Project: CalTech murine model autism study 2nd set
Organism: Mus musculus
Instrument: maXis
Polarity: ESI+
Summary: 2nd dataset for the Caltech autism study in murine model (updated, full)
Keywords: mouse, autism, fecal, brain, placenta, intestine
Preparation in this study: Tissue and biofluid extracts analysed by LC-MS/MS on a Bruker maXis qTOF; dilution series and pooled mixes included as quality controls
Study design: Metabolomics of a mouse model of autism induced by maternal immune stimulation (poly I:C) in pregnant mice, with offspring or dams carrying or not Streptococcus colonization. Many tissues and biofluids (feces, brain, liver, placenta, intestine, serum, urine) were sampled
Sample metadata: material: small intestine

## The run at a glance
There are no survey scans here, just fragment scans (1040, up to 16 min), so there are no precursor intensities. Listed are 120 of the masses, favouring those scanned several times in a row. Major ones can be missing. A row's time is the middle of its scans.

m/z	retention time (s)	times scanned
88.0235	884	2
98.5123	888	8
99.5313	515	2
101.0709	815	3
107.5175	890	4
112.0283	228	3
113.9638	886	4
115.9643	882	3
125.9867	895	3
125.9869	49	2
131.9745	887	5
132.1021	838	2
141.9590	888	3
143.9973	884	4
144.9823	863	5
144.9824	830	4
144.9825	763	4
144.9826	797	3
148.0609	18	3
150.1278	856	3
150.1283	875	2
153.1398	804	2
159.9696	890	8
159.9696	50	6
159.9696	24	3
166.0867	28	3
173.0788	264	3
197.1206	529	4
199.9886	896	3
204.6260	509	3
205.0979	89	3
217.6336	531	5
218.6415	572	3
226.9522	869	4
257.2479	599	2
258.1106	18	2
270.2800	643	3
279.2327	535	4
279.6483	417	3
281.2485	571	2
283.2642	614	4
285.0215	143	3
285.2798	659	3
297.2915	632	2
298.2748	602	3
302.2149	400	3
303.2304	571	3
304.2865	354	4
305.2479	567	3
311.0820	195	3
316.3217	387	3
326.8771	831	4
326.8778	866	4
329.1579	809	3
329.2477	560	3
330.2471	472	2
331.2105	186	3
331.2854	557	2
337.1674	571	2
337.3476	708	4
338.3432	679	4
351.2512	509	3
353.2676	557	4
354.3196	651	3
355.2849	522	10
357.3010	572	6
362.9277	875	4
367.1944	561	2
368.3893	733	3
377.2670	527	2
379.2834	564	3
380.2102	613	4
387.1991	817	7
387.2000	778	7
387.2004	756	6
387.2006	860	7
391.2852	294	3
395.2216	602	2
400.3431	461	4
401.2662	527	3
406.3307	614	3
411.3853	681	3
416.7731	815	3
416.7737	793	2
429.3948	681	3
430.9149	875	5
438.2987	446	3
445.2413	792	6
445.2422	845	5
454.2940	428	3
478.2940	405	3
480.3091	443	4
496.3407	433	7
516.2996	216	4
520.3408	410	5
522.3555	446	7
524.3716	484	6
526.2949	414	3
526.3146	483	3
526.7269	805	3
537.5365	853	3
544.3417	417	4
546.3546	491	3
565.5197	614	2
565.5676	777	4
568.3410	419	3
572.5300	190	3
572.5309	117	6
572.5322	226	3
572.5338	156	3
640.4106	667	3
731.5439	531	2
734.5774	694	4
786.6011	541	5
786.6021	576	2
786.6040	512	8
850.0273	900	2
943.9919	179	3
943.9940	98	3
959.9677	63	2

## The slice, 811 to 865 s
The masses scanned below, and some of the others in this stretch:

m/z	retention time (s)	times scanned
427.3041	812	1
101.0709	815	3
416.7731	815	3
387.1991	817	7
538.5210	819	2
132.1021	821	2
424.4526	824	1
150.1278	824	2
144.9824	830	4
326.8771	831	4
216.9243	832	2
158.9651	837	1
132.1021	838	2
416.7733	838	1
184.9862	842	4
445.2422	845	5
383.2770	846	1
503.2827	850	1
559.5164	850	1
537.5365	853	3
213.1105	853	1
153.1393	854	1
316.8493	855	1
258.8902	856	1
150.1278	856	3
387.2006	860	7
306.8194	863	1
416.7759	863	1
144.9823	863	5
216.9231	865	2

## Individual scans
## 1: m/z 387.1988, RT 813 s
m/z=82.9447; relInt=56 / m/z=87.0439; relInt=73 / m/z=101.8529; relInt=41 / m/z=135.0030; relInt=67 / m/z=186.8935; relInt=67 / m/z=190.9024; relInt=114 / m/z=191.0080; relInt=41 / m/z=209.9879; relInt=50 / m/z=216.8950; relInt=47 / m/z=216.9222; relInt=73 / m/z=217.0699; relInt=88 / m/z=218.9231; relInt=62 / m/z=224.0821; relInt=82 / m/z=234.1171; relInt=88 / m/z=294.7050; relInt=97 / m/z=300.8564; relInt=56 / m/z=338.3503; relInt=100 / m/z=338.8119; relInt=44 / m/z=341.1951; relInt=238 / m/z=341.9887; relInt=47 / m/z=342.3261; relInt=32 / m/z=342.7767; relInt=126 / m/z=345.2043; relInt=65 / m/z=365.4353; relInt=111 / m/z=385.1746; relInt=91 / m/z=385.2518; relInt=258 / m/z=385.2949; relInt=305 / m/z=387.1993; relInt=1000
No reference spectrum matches. Formula: undetermined. Losses from the precursor: CH2O2 to 341.1951.

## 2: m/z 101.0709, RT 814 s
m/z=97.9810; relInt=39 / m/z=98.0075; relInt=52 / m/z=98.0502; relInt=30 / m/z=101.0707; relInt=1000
Best ion formula, uncertain: C4H9N2O+.

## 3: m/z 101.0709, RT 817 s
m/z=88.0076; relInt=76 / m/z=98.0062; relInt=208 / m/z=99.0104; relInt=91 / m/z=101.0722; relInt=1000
Best ion formula, uncertain: C4H9N2O+. This scan alone may not settle the call.

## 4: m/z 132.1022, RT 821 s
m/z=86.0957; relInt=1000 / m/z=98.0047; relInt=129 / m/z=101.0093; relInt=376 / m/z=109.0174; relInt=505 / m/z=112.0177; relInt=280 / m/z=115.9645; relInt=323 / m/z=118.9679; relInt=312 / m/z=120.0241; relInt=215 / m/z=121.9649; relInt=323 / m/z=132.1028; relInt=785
Ion C6H14NO2+, likely [M+H]+ of C6H13NO2; structure open. Much of the strong signal is not assigned to this ion.

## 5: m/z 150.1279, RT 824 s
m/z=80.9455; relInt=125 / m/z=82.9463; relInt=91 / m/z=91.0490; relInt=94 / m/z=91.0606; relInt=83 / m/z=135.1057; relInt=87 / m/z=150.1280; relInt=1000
Best ion formula, uncertain: C10H16N+.

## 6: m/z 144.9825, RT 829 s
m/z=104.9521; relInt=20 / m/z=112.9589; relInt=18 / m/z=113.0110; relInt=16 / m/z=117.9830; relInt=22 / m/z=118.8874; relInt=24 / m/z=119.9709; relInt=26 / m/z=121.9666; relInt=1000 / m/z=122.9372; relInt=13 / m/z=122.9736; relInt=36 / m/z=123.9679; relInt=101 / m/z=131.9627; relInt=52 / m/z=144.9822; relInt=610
Likely inorganic or metal-containing ion. Estimated probability 0.80.

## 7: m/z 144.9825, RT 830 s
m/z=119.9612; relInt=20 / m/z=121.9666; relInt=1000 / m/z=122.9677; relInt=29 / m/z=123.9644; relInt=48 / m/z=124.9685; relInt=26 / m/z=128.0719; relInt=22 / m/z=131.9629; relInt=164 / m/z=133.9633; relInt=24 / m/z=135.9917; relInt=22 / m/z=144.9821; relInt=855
Likely inorganic or metal-containing ion. Estimated probability 0.80.

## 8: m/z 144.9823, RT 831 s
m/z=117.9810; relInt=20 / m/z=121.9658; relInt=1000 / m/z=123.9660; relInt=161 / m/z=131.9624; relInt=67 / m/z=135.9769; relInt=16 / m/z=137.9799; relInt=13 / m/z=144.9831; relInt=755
Likely inorganic or metal-containing ion. Estimated probability 0.80.

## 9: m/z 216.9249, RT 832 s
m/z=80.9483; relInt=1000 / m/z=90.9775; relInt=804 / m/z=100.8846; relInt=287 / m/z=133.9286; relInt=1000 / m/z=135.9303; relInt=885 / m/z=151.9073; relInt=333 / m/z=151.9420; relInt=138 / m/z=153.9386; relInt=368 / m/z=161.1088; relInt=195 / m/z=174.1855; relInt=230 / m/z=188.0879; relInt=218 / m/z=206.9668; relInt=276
Likely salt cluster ion: C2O2ClF3Na3+. This scan alone may not settle the call. Estimated probability 0.94.

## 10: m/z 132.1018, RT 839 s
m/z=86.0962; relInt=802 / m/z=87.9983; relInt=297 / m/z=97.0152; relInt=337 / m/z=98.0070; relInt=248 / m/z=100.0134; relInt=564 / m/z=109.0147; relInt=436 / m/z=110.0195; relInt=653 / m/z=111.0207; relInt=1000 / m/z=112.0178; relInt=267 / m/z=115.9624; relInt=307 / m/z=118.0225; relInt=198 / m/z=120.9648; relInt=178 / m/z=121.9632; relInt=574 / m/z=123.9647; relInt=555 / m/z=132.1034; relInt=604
Ion C6H14NO2+, likely [M+H]+ of C6H13NO2; structure open. Much of the strong signal is not assigned to this ion.

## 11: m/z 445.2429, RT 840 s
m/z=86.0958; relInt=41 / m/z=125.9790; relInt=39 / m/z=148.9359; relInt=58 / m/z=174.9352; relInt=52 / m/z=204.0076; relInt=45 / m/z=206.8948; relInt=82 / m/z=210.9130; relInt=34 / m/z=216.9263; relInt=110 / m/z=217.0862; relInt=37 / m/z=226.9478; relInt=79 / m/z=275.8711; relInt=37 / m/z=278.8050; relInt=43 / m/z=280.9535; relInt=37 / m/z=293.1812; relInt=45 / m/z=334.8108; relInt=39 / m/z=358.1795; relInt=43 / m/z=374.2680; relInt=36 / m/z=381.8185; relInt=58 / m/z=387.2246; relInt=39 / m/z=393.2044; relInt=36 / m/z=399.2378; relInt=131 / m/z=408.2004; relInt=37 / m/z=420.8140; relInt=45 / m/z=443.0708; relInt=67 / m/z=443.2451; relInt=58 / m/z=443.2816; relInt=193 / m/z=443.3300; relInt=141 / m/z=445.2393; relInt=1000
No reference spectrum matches. Formula: undetermined. Losses from the precursor: CH2O2 to 399.2378.

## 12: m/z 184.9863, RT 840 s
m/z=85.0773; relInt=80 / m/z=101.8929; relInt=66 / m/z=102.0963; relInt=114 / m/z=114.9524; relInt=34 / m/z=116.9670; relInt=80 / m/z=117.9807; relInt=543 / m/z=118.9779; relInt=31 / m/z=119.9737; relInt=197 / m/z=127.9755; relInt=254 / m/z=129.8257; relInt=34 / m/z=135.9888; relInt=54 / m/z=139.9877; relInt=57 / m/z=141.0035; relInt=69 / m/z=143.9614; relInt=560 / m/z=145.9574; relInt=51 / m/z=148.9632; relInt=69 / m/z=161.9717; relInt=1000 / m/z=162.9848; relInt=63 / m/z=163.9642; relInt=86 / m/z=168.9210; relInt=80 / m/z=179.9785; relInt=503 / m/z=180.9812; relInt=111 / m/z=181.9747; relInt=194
Likely inorganic or metal-containing ion. Estimated probability 0.80.

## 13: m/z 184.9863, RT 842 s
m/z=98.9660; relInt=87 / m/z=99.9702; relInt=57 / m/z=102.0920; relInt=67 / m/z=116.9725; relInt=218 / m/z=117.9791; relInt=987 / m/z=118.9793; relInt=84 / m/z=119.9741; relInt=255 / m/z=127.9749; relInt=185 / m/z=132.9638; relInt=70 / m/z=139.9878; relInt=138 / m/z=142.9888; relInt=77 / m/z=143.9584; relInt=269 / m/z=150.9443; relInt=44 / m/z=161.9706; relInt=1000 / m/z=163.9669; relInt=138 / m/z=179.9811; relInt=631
Likely inorganic or metal-containing ion. Estimated probability 0.80.

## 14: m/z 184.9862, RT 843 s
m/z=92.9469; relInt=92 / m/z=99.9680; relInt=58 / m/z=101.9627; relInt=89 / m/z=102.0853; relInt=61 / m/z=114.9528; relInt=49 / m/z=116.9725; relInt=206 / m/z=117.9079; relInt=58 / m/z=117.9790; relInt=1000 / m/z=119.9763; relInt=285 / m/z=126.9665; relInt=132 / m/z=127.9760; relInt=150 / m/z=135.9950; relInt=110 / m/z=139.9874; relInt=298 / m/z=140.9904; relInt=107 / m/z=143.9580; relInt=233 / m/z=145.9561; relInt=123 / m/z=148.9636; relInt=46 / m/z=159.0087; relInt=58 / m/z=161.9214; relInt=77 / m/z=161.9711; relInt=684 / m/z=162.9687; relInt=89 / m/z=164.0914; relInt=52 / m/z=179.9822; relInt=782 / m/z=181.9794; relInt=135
Likely inorganic or metal-containing ion. Estimated probability 0.80.

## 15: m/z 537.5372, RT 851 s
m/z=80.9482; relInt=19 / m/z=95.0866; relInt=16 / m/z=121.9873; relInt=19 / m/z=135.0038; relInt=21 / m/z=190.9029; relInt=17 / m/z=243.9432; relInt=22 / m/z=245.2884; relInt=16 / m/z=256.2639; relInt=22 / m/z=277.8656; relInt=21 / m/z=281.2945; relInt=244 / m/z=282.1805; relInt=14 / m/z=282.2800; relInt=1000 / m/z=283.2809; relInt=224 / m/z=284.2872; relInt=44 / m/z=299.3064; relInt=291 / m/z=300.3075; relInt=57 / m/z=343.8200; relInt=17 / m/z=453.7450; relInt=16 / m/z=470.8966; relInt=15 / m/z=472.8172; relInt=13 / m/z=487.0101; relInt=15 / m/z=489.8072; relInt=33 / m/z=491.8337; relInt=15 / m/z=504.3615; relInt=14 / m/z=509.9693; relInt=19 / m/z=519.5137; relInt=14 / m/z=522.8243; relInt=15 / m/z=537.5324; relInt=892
[M+H]+ of C34H68N2O2; a weak lead is N-[2-(hexadecanoylamino)ethyl]hexadecanamide, CCCCCCCCCCCCCCCC(=O)NCCNC(=O)CCCCCCCCCCCCCCC or something close to it. Estimated probability 0.65. Likely class: Fatty Acyls. This scan alone may not settle the call.
Fragment ions: 281.2945: C18H37N2+; 282.2800: C18H36NO+; 299.3064: C18H39N2O+; 537.5324: C34H69N2O2+ (precursor)

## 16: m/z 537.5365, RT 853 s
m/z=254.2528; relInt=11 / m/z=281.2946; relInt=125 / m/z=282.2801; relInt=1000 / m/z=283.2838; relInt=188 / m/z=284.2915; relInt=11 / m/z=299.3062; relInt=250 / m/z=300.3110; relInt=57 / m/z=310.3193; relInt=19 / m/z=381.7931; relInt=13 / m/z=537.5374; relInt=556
[M+H]+ of C34H68N2O2; a weak lead is N-[2-(hexadecanoylamino)ethyl]hexadecanamide, CCCCCCCCCCCCCCCC(=O)NCCNC(=O)CCCCCCCCCCCCCCC or something close to it. Estimated probability 0.51. Likely class: Fatty Acyls.
Fragment ions: 281.2946: C18H37N2+; 282.2801: C18H36NO+; 299.3062: C18H39N2O+; 537.5374: C34H69N2O2+ (precursor)
Candidates for C34H68N2O2 [M+H]+, with the chance of each: N-[2-(hexadecanoylamino)ethyl]hexadecanamide, CCCCCCCCCCCCCCCC(=O)NCCNC(=O)CCCCCCCCCCCCCCC: 0.40; not listed: 0.60

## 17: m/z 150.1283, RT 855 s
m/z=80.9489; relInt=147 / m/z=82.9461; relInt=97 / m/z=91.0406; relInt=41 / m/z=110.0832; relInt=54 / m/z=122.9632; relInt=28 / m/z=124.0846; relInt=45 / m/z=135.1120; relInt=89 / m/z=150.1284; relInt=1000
Best ion formula, uncertain: C10H16N+. This scan alone may not settle the call.

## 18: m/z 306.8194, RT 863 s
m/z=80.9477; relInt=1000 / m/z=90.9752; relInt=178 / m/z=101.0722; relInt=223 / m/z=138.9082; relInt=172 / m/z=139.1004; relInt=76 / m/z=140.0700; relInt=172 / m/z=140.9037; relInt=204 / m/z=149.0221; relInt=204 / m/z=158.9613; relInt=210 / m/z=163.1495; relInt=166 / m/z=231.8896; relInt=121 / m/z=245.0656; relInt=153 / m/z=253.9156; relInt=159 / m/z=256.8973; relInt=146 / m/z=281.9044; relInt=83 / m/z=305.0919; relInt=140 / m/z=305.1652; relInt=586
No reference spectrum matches. Formula: undetermined.

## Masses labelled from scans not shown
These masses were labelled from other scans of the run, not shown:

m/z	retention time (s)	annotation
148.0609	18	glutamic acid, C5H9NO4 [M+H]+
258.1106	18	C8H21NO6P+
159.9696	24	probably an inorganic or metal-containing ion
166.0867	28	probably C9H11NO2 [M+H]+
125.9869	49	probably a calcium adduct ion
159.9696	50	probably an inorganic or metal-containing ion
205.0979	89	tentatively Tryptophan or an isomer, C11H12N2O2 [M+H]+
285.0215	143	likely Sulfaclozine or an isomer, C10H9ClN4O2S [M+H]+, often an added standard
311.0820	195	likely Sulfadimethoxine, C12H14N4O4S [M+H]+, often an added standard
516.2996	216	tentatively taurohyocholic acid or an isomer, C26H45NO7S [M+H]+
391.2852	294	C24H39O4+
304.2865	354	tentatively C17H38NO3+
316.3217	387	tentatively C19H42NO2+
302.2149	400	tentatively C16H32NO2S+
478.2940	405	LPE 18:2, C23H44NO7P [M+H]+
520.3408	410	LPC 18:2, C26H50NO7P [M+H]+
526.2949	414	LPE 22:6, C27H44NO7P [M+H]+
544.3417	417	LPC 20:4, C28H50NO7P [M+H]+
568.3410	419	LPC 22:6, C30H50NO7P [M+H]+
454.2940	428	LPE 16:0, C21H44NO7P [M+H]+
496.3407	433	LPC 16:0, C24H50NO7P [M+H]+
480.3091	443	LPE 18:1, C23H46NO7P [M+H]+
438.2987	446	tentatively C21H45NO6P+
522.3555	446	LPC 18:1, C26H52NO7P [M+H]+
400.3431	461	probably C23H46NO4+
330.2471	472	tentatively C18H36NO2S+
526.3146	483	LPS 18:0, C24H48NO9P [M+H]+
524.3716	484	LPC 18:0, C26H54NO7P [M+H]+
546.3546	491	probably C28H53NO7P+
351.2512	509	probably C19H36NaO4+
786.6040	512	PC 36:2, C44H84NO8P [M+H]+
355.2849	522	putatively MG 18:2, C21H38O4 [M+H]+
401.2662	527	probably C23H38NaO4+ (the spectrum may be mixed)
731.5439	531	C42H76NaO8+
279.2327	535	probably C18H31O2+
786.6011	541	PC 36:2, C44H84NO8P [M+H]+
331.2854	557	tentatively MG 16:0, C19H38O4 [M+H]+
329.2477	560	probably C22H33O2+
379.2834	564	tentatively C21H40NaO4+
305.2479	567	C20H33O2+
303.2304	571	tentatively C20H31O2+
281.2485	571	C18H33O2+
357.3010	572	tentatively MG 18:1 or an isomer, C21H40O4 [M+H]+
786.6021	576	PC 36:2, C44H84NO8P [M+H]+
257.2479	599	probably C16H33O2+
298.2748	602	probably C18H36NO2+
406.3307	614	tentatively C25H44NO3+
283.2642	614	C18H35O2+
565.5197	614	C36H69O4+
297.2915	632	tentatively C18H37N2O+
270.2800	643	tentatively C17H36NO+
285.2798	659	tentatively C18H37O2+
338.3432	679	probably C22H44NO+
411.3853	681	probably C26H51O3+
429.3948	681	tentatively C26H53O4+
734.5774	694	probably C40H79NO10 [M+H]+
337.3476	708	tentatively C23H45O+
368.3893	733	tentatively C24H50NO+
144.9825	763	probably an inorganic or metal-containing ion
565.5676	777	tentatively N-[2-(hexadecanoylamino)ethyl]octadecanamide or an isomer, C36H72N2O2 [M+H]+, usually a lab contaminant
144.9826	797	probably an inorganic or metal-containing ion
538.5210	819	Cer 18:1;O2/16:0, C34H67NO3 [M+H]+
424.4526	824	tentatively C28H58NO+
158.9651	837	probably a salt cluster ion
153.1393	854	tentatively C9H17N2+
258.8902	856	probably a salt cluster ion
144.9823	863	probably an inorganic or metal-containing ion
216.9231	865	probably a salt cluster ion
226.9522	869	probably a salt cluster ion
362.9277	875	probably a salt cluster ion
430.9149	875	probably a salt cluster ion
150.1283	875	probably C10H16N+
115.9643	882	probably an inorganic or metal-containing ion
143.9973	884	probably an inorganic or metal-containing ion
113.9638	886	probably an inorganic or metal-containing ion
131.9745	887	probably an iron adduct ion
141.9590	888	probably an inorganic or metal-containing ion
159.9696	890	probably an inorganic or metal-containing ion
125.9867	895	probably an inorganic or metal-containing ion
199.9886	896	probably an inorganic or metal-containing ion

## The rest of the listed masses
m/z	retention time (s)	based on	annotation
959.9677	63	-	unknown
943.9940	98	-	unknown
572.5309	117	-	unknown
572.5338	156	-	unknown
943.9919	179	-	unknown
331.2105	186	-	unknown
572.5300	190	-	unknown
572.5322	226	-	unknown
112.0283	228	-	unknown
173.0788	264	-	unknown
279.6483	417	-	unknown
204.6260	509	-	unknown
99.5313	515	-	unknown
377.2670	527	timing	probably [M+Na]+ of the molecule that gives 355.2849 (putatively MG 18:2)
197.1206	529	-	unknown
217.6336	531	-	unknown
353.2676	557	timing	probably [M+Na]+ of the molecule that gives 331.2854 (tentatively MG 16:0)
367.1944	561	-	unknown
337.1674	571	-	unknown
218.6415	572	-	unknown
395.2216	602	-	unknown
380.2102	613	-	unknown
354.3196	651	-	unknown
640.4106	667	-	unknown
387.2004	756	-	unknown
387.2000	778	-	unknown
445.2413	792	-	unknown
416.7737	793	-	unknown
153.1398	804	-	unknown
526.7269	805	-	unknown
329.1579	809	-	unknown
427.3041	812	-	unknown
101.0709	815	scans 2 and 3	tentatively C4H9N2O+
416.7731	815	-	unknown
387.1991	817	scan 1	unknown
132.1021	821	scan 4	probably C6H13NO2 [M+H]+ (the spectrum may be mixed)
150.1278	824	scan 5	tentatively C10H16N+
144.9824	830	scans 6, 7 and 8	probably an inorganic or metal-containing ion
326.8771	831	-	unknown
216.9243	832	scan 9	probably a salt cluster ion
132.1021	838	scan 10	probably C6H13NO2 [M+H]+ (the spectrum may be mixed)
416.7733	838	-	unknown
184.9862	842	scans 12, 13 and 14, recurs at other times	probably an inorganic or metal-containing ion (perhaps background, or a peak's tail)
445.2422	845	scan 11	unknown
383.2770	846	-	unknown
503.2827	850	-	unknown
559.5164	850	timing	probably [M+Na]+ of the molecule that gives 537.5365 (tentatively N-[2-(hexadecanoylamino)ethyl]hexadecanamide or an isomer), usually a lab contaminant
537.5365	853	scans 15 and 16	tentatively N-[2-(hexadecanoylamino)ethyl]hexadecanamide or an isomer, C34H68N2O2 [M+H]+, usually a lab contaminant
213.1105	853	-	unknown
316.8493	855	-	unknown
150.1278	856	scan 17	tentatively C10H16N+
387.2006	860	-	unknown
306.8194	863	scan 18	unknown
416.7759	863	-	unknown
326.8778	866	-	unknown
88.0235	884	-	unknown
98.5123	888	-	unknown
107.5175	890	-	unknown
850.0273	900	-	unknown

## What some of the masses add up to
- At 522 s, 2 masses probably come from one molecule, putatively MG 18:2 (C21H38O4): 355.2849 [M+H]+ and 377.2670 [M+Na]+.
- At 557 s, 2 masses probably come from one molecule, tentatively MG 16:0 (C19H38O4): 331.2854 [M+H]+ and 353.2676 [M+Na]+.
- At 853 s, 2 masses probably come from one molecule, tentatively N-[2-(hexadecanoylamino)ethyl]hexadecanamide or an isomer (C34H68N2O2), usually a lab contaminant: 537.5365 [M+H]+ and 559.5164 [M+Na]+.